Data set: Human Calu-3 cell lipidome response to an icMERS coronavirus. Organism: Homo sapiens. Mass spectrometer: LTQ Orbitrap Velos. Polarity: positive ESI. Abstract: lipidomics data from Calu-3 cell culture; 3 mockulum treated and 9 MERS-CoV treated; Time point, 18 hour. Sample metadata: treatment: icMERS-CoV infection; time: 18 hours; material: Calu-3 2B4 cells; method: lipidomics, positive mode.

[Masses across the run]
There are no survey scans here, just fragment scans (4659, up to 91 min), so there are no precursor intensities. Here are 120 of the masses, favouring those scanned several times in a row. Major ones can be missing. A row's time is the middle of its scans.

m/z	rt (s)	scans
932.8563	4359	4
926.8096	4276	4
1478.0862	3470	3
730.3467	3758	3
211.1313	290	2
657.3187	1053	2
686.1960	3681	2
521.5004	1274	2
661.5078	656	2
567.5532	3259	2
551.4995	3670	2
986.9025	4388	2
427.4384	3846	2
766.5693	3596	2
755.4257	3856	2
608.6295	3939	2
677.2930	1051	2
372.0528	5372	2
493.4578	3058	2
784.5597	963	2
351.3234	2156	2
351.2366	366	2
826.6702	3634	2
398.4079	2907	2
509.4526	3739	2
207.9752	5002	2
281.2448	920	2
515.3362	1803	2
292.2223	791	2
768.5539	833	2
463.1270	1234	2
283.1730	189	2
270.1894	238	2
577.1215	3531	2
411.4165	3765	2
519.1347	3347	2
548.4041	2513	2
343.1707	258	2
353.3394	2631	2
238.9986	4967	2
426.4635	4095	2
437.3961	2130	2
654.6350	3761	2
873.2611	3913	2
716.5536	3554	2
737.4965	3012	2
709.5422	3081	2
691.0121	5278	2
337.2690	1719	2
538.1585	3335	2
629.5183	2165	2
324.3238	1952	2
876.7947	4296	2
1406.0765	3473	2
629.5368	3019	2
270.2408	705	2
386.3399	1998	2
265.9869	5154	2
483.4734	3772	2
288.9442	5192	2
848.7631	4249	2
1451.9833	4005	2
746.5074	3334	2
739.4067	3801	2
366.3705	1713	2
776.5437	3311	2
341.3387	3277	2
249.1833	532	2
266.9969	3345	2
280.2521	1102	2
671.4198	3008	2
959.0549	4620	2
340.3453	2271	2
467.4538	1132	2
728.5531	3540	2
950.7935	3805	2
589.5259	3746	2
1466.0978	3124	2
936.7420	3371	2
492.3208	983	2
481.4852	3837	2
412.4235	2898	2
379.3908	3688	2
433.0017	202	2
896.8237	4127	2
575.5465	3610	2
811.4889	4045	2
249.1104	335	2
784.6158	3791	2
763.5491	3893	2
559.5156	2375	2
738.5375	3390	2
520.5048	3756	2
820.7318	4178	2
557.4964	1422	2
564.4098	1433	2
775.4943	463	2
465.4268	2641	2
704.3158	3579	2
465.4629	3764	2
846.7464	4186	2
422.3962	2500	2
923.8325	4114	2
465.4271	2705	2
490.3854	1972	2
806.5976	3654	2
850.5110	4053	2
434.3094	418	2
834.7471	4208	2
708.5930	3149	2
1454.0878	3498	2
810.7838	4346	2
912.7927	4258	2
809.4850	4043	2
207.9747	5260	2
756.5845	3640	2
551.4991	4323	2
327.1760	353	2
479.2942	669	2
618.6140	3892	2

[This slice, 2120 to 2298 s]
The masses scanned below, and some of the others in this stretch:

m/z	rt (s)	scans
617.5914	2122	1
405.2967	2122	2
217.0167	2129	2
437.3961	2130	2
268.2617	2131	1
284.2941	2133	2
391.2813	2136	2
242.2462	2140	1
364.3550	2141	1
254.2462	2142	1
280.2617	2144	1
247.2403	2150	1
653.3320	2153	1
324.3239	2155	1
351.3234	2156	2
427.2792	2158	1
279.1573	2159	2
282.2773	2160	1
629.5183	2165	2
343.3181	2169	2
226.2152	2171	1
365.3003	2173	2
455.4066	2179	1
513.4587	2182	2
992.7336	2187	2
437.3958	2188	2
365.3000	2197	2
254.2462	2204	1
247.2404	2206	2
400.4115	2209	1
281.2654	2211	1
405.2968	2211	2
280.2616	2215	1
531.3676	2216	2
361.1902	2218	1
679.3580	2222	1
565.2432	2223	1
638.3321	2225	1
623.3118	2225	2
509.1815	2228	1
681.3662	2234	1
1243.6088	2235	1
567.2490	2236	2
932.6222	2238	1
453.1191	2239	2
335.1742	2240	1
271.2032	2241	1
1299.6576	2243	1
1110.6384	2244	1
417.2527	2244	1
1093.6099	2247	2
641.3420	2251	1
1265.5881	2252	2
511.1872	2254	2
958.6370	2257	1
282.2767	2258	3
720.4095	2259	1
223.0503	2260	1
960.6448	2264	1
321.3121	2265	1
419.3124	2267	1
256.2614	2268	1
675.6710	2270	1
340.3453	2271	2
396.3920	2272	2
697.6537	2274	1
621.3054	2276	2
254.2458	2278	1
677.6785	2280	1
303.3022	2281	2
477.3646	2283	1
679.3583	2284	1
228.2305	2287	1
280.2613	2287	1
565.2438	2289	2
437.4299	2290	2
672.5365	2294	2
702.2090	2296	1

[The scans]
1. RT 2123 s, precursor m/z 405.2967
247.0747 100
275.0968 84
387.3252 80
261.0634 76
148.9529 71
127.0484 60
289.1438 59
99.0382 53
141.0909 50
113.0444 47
Best ion formula, uncertain: C25H41O4+. This scan alone may not settle the call. Much of the strong signal is not assigned to this ion.

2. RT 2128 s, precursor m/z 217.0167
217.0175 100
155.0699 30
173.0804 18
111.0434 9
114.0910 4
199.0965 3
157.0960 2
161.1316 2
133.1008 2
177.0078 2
Fragments with one fitting formula: 111.0434 C6H7O2+. No formula scored well. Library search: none.

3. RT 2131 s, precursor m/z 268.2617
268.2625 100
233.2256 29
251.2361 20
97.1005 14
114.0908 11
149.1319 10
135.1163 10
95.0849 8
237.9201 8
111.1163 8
Likely the lipid FA 17:1 amide (C17H33NO, [M+H]+).
Peak assignments: 95.0849 C7H11+ (C10H23NO lost); 97.1005 C7H13+ (C10H21NO lost); 111.1163 C8H15+ (C9H19NO lost); 114.0908 C6H12NO+ (C11H22 lost); 135.1163 C10H15+; 233.2256 C17H29+ (H2O + NH3 lost); 251.2361 C17H31O+ (NH3 lost); 268.2625 precursor

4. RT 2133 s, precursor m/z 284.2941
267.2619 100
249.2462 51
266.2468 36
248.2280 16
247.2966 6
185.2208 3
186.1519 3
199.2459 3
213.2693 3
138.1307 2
Best ion formula, uncertain: C18H38NO+. Much of the strong signal is not assigned to this ion.

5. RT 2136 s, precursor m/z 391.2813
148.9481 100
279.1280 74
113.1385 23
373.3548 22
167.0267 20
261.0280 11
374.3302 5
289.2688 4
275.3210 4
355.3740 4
Best ion formula, uncertain: C24H39O4+. This scan alone may not settle the call. Much of the strong signal is not assigned to this ion.

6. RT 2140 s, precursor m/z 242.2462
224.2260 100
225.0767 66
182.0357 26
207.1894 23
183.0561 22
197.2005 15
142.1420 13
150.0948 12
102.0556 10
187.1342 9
Best ion formula, uncertain: C15H32NO+. This scan alone may not settle the call. Much of the strong signal is not assigned to this ion.

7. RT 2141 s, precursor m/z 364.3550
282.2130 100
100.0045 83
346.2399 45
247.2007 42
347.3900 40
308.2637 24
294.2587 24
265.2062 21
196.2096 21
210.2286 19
Best ion formula, uncertain: C24H46NO+. This scan alone may not settle the call.

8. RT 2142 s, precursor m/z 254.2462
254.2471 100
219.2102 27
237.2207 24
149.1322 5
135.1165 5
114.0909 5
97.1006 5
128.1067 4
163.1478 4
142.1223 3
C16H32NO+; most likely C16H31NO as [M+H]+. No structure assigned.
Peak assignments: 97.1006 C7H13+ (C9H19NO lost); 114.0909 C6H12NO+ (C10H20 lost); 128.1067 C7H14NO+ (C9H18 lost); 135.1165 C10H15+; 142.1223 C8H16NO+ (C8H16 lost); 219.2102 C16H27+ (H2O + NH3 lost); 237.2207 C16H29O+ (NH3 lost); 254.2471 precursor

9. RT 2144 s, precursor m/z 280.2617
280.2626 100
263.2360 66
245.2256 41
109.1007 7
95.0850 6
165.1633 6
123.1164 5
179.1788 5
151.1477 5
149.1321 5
The ion is C18H34NO+. Class: Fatty Acyls.
Peak assignments: 95.0850 C7H11+ (C11H23NO lost); 109.1007 C8H13+ (C10H21NO lost); 123.1164 C9H15+ (C9H19NO lost); 149.1321 C11H17+ (C7H17NO lost); 151.1477 C11H19+ (C7H15NO lost); 165.1633 C12H21+ (C6H13NO lost); 179.1788 C13H23+ (C5H11NO lost); 245.2256 C18H29+ (H2O + NH3 lost); 263.2360 C18H31O+ (NH3 lost); 280.2626 precursor

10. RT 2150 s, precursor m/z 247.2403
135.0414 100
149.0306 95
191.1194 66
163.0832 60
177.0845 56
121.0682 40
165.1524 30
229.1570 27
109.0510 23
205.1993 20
The ion is C18H31+. This scan alone may not settle the call. Much of the strong signal is not assigned to this ion.

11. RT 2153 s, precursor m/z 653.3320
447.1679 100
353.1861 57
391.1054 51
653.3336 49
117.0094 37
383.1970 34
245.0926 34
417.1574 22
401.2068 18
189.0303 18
Best ion formula, uncertain: C34H55O8P2+.
Peak assignments: 189.0303 C7H10O4P+; 245.0926 C11H18O4P+; 353.1861 C19H30O4P+; 383.1970 C20H32O5P+; 391.1054 C16H25O7P2+; 417.1574 C19H31O6P2+; 447.1679 C20H33O7P2+; 653.3336 precursor

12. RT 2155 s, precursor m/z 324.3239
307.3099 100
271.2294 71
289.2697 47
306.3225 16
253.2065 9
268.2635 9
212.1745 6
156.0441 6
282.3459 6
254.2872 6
The ion is C21H42NO+. This scan alone may not settle the call. Much of the strong signal is not assigned to this ion.

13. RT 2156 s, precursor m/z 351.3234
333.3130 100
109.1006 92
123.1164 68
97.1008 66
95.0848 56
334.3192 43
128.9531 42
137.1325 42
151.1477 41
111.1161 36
Formula only (level 4): ion C23H43O2+; adduct uncertain.
Peak assignments: 95.0848 C7H11+; 97.1008 C7H13+; 109.1006 C8H13+; 111.1161 C8H15+; 123.1164 C9H15+; 137.1325 C10H17+; 151.1477 C11H19+; 333.3130 C23H41O+ (H2O lost)

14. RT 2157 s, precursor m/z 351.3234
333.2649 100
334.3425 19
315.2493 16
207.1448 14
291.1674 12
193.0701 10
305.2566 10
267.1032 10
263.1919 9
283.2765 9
No formula scored well. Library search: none.

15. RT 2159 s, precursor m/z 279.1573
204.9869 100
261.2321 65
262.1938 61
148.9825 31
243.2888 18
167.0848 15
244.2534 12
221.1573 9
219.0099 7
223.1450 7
The ion is C16H23O4+. This scan alone may not settle the call. Much of the strong signal is not assigned to this ion.

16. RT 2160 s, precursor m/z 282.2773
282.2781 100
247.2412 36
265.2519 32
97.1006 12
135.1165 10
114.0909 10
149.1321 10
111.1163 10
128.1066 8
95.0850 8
FA 18:1 amide, C18H35NO, [M+H]+ (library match).
Peak assignments: 95.0850 C7H11+ (C11H25NO lost); 97.1006 C7H13+ (C11H23NO lost); 111.1163 C8H15+ (C10H21NO lost); 114.0909 C6H12NO+ (C12H24 lost); 128.1066 C7H14NO+ (C11H22 lost); 135.1165 C10H15+; 149.1321 C11H17+; 247.2412 C18H31+ (H2O + NH3 lost); 265.2519 C18H33O+ (NH3 lost); 282.2781 precursor

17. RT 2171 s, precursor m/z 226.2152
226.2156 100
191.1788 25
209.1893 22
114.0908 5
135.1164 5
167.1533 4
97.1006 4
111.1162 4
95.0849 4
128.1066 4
The ion is C14H28NO+. Class: Fatty Acyls.
Peak assignments: 95.0849 C7H11+ (C7H17NO lost); 97.1006 C7H13+ (C7H15NO lost); 111.1162 C8H15+ (C6H13NO lost); 114.0908 C6H12NO+ (C8H16 lost); 128.1066 C7H14NO+ (C7H14 lost); 191.1788 C14H23+ (H2O + NH3 lost); 209.1893 C14H25O+ (NH3 lost); 226.2156 precursor

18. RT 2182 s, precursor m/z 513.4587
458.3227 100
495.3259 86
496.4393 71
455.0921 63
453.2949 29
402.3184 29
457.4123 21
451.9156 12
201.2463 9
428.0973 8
Best ion formula, uncertain: C30H61N2O4+.

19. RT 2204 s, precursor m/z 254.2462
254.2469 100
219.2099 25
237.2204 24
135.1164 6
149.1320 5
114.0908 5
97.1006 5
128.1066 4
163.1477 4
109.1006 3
C16H32NO+; most likely C16H31NO as [M+H]+. No structure assigned.
Peak assignments: 97.1006 C7H13+ (C9H19NO lost); 109.1006 C8H13+ (C8H19NO lost); 114.0908 C6H12NO+ (C10H20 lost); 128.1066 C7H14NO+ (C9H18 lost); 135.1164 C10H15+; 219.2099 C16H27+ (H2O + NH3 lost); 237.2204 C16H29O+ (NH3 lost); 254.2469 precursor

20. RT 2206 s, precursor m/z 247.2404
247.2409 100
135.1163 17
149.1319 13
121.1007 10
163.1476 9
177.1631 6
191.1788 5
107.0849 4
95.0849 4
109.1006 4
The ion is C18H31+.
Peak assignments: 95.0849 C7H11+ (C11H20 lost); 107.0849 C8H11+ (C10H20 lost); 109.1006 C8H13+ (C10H18 lost); 121.1007 C9H13+ (C9H18 lost); 135.1163 C10H15+ (C8H16 lost); 149.1319 C11H17+ (C7H14 lost); 163.1476 C12H19+ (C6H12 lost); 177.1631 C13H21+ (C5H10 lost); 191.1788 C14H23+ (C4H8 lost); 247.2409 precursor

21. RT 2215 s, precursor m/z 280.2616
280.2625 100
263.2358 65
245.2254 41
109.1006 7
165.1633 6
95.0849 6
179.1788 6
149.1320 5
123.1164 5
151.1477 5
The ion is C18H34NO+.
Peak assignments: 95.0849 C7H11+ (C11H23NO lost); 109.1006 C8H13+ (C10H21NO lost); 123.1164 C9H15+ (C9H19NO lost); 149.1320 C11H17+ (C7H17NO lost); 151.1477 C11H19+ (C7H15NO lost); 165.1633 C12H21+ (C6H13NO lost); 179.1788 C13H23+ (C5H11NO lost); 245.2254 C18H29+ (H2O + NH3 lost); 263.2358 C18H31O+ (NH3 lost); 280.2625 precursor

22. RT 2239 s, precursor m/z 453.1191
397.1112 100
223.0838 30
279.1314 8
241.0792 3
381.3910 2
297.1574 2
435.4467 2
Candidate ion formulas, none certain: C16H22N4NaO10+ 0.13. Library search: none.

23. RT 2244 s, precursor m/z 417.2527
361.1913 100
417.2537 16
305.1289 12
C25H38O3P+; most likely C25H37O3P as [M+H]+. No structure assigned. Class: Benzene and substituted derivatives. This scan alone may not settle the call.
Structure candidates for C25H37O3P [M+H]+, most likely first: CC(C)(C)c1ccc(OP(C)(=O)Oc2ccc(C(C)(C)C)cc2C(C)(C)C)cc1 (in silico), p=0.06; Cc1ccc(OP(O)Oc2ccc(C(C)(C)C)cc2C(C)(C)C)c(C(C)(C)C)c1, p=0.04; Cc1cc(C(C)(C)C)ccc1OP(O)Oc1ccc(C(C)(C)C)cc1C(C)(C)C, p=0.03; none of these, p=0.87
Peak assignments: 305.1289 C17H22O3P+ (C8H16 lost); 361.1913 C21H30O3P+ (C4H8 lost); 417.2537 precursor

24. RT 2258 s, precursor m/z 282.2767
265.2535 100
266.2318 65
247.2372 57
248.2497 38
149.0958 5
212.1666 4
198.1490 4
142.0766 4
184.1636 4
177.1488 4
Best ion formula, uncertain: C18H36NO+.

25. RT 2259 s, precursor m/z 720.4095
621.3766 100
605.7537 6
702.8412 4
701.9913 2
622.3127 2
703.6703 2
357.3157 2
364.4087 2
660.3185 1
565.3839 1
No formula scored well. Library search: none.

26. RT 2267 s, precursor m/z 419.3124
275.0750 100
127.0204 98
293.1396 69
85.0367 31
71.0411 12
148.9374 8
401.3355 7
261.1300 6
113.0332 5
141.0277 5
The ion is C26H43O4+. This scan alone may not settle the call. Much of the strong signal is not assigned to this ion.

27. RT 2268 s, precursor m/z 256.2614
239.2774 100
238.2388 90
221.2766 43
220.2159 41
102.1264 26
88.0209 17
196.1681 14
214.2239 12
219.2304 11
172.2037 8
Best ion formula, uncertain: C16H34NO+. Much of the strong signal is not assigned to this ion.

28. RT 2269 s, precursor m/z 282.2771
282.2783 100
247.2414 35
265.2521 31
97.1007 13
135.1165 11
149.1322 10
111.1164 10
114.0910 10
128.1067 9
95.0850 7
C18H35NO, seen as [M+H]+: FA 18:1 amide. Double-bond position and branching are not determined.
Peak assignments: 95.0850 C7H11+ (C11H25NO lost); 97.1007 C7H13+ (C11H23NO lost); 111.1164 C8H15+ (C10H21NO lost); 114.0910 C6H12NO+ (C12H24 lost); 128.1067 C7H14NO+ (C11H22 lost); 135.1165 C10H15+; 149.1322 C11H17+; 247.2414 C18H31+ (H2O + NH3 lost); 265.2521 C18H33O+ (NH3 lost); 282.2783 precursor

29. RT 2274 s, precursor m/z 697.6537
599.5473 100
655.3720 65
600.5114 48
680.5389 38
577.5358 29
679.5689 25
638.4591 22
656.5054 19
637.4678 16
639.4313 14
The ion is C44H86N2NaO2+. This ion alone may not settle the call. Much of the strong signal is not assigned to this ion.

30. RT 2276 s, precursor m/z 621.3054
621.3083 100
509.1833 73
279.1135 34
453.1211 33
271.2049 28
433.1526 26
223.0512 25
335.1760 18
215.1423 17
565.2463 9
C33H51O7P2+; most likely C33H50O7P2 as [M+H]+. No structure assigned. Class: Benzene and substituted derivatives.
Peak assignments: 215.1423 C15H19O+; 223.0512 C11H12O3P+; 271.2049 C19H27O+; 279.1135 C15H20O3P+; 335.1760 C19H28O3P+; 433.1526 C19H31O7P2+ (C14H20 lost); 453.1211 C21H27O7P2+ (C12H24 lost); 509.1833 C25H35O7P2+ (C8H16 lost); 565.2463 C29H43O7P2+ (C4H8 lost); 621.3083 precursor

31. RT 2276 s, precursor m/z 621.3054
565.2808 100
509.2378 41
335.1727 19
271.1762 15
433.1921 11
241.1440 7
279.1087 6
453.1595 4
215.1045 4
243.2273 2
C33H51O7P2+; most likely C33H50O7P2 as [M+H]+. No structure assigned. Class: Benzene and substituted derivatives. This scan alone may not settle the call.
Structure candidates for C33H50O7P2 [M+H]+, most likely first: CC(C)(C)c1ccc(OP2OCC3(CO2)COP(=O)(Oc2ccc(C(C)(C)C)cc2C(C)(C)C)OC3)c(C(C)(C)C)c1, p=0.29; CC(C)(C)c1ccc(OP2(=O)OCC3(CO2)COP(=O)(c2ccc(C(C)(C)C)cc2C(C)(C)C)OC3)c(C(C)(C)C)c1 (in silico), p=0.03; none of these, p=0.68
Peak assignments: 335.1727 C12H33O6P2+; 453.1595 C22H31O6P2+ (C11H20O lost); 565.2808 C30H47O6P2+ (C3H4O lost)

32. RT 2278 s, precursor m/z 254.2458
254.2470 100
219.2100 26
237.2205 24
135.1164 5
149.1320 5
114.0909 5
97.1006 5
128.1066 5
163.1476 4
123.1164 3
C16H32NO+; most likely C16H31NO as [M+H]+. No structure assigned. Class: Fatty Acyls.
Peak assignments: 97.1006 C7H13+ (C9H19NO lost); 114.0909 C6H12NO+ (C10H20 lost); 123.1164 C9H15+ (C7H17NO lost); 128.1066 C7H14NO+ (C9H18 lost); 135.1164 C10H15+; 219.2100 C16H27+ (H2O + NH3 lost); 237.2205 C16H29O+ (NH3 lost); 254.2470 precursor

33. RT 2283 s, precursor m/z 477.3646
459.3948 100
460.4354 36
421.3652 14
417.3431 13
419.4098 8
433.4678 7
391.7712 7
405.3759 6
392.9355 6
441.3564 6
Best ion formula, uncertain: C28H49N2O4+. This scan alone may not settle the call.

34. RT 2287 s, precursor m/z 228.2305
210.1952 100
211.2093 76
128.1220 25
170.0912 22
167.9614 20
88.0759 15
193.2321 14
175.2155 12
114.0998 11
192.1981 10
Best ion formula, uncertain: C14H30NO+. Much of the strong signal is not assigned to this ion.

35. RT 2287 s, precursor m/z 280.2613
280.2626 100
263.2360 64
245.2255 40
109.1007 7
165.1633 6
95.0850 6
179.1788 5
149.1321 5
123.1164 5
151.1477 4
The ion is C18H34NO+. Class: Fatty Acyls.
Peak assignments: 95.0850 C7H11+ (C11H23NO lost); 109.1007 C8H13+ (C10H21NO lost); 123.1164 C9H15+ (C9H19NO lost); 149.1321 C11H17+ (C7H17NO lost); 151.1477 C11H19+ (C7H15NO lost); 165.1633 C12H21+ (C6H13NO lost); 179.1788 C13H23+ (C5H11NO lost); 245.2255 C18H29+ (H2O + NH3 lost); 263.2360 C18H31O+ (NH3 lost); 280.2626 precursor

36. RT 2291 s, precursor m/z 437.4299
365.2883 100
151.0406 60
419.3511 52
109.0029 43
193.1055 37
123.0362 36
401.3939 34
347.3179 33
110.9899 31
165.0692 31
The ion is C29H57O2+. This scan alone may not settle the call. Much of the strong signal is not assigned to this ion.

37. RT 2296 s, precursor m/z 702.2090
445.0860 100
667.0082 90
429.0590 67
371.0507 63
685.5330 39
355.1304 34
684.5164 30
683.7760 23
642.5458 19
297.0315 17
Likely siloxane background ion. This scan alone may not settle the call.

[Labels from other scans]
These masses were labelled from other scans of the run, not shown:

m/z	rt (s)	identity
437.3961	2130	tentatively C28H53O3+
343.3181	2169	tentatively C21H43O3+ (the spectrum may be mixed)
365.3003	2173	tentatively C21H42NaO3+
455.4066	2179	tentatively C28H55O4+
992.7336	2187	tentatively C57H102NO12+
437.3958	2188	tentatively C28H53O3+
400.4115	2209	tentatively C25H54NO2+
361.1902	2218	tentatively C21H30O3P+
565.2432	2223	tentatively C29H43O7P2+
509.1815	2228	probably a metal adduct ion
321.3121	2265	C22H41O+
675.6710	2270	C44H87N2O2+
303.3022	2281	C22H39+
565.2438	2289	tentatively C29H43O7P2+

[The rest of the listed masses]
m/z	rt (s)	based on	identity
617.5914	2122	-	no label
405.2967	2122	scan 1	tentatively C25H41O4+ (the spectrum may be mixed)
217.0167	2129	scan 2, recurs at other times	no label (perhaps background, or a peak's tail)
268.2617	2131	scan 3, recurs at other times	likely FA 17:1 amide, C17H33NO [M+H]+, usually a lab contaminant (perhaps background, or a peak's tail)
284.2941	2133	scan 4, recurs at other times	tentatively C18H38NO+ (the spectrum may be mixed) (perhaps background, or a peak's tail)
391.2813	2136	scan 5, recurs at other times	tentatively C24H39O4+ (the spectrum may be mixed) (perhaps background, or a peak's tail)
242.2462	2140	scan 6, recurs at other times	tentatively C15H32NO+ (the spectrum may be mixed) (perhaps background, or a peak's tail)
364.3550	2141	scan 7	tentatively C24H46NO+
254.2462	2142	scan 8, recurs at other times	probably C16H31NO [M+H]+ (perhaps background, or a peak's tail)
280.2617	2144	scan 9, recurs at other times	C18H34NO+ (perhaps background, or a peak's tail)
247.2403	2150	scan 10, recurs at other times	probably C18H31+ (the spectrum may be mixed) (perhaps background, or a peak's tail)
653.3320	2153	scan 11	tentatively C34H55O8P2+
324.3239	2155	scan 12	probably C21H42NO+ (the spectrum may be mixed)
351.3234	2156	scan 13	C23H43O2+
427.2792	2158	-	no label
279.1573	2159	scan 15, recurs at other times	probably C16H23O4+ (the spectrum may be mixed) (perhaps background, or a peak's tail)
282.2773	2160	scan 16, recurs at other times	putatively FA 18:1 amide, C18H35NO [M+H]+, usually a lab contaminant (perhaps background, or a peak's tail)
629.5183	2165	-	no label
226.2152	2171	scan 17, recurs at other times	C14H28NO+ (perhaps background, or a peak's tail)
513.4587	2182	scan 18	tentatively C30H61N2O4+
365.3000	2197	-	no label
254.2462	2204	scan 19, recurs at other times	probably C16H31NO [M+H]+ (perhaps background, or a peak's tail)
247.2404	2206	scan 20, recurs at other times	C18H31+ (perhaps background, or a peak's tail)
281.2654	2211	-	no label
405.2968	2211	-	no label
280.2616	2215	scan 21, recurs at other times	C18H34NO+ (perhaps background, or a peak's tail)
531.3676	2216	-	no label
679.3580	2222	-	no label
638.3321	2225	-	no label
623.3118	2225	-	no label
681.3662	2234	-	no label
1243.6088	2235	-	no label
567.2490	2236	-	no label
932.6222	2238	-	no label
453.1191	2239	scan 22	no label
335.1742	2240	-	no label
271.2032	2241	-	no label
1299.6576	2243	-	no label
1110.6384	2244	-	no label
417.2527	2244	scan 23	probably C25H37O3P [M+H]+
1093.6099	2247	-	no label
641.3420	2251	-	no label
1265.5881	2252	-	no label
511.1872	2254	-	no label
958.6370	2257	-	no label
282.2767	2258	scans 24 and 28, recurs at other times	putatively FA 18:1 amide, C18H35NO [M+H]+, usually a lab contaminant (perhaps background, or a peak's tail)
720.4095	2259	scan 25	no label
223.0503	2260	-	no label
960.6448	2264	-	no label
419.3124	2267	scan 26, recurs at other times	probably C26H43O4+ (the spectrum may be mixed) (perhaps background, or a peak's tail)
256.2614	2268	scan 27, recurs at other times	tentatively C16H34NO+ (the spectrum may be mixed) (perhaps background, or a peak's tail)
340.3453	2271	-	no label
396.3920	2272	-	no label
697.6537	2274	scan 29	probably C44H86N2NaO2+ (the spectrum may be mixed)
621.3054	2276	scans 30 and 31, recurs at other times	probably C33H50O7P2 [M+H]+ (perhaps background, or a peak's tail)
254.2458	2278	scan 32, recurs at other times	probably C16H31NO [M+H]+ (perhaps background, or a peak's tail)
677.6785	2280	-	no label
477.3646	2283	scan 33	tentatively C28H49N2O4+
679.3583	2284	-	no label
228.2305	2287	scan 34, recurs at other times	tentatively C14H30NO+ (the spectrum may be mixed) (perhaps background, or a peak's tail)
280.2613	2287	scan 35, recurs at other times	C18H34NO+ (perhaps background, or a peak's tail)
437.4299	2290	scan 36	probably C29H57O2+ (the spectrum may be mixed)
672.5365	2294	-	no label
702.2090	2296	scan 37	probably a siloxane background ion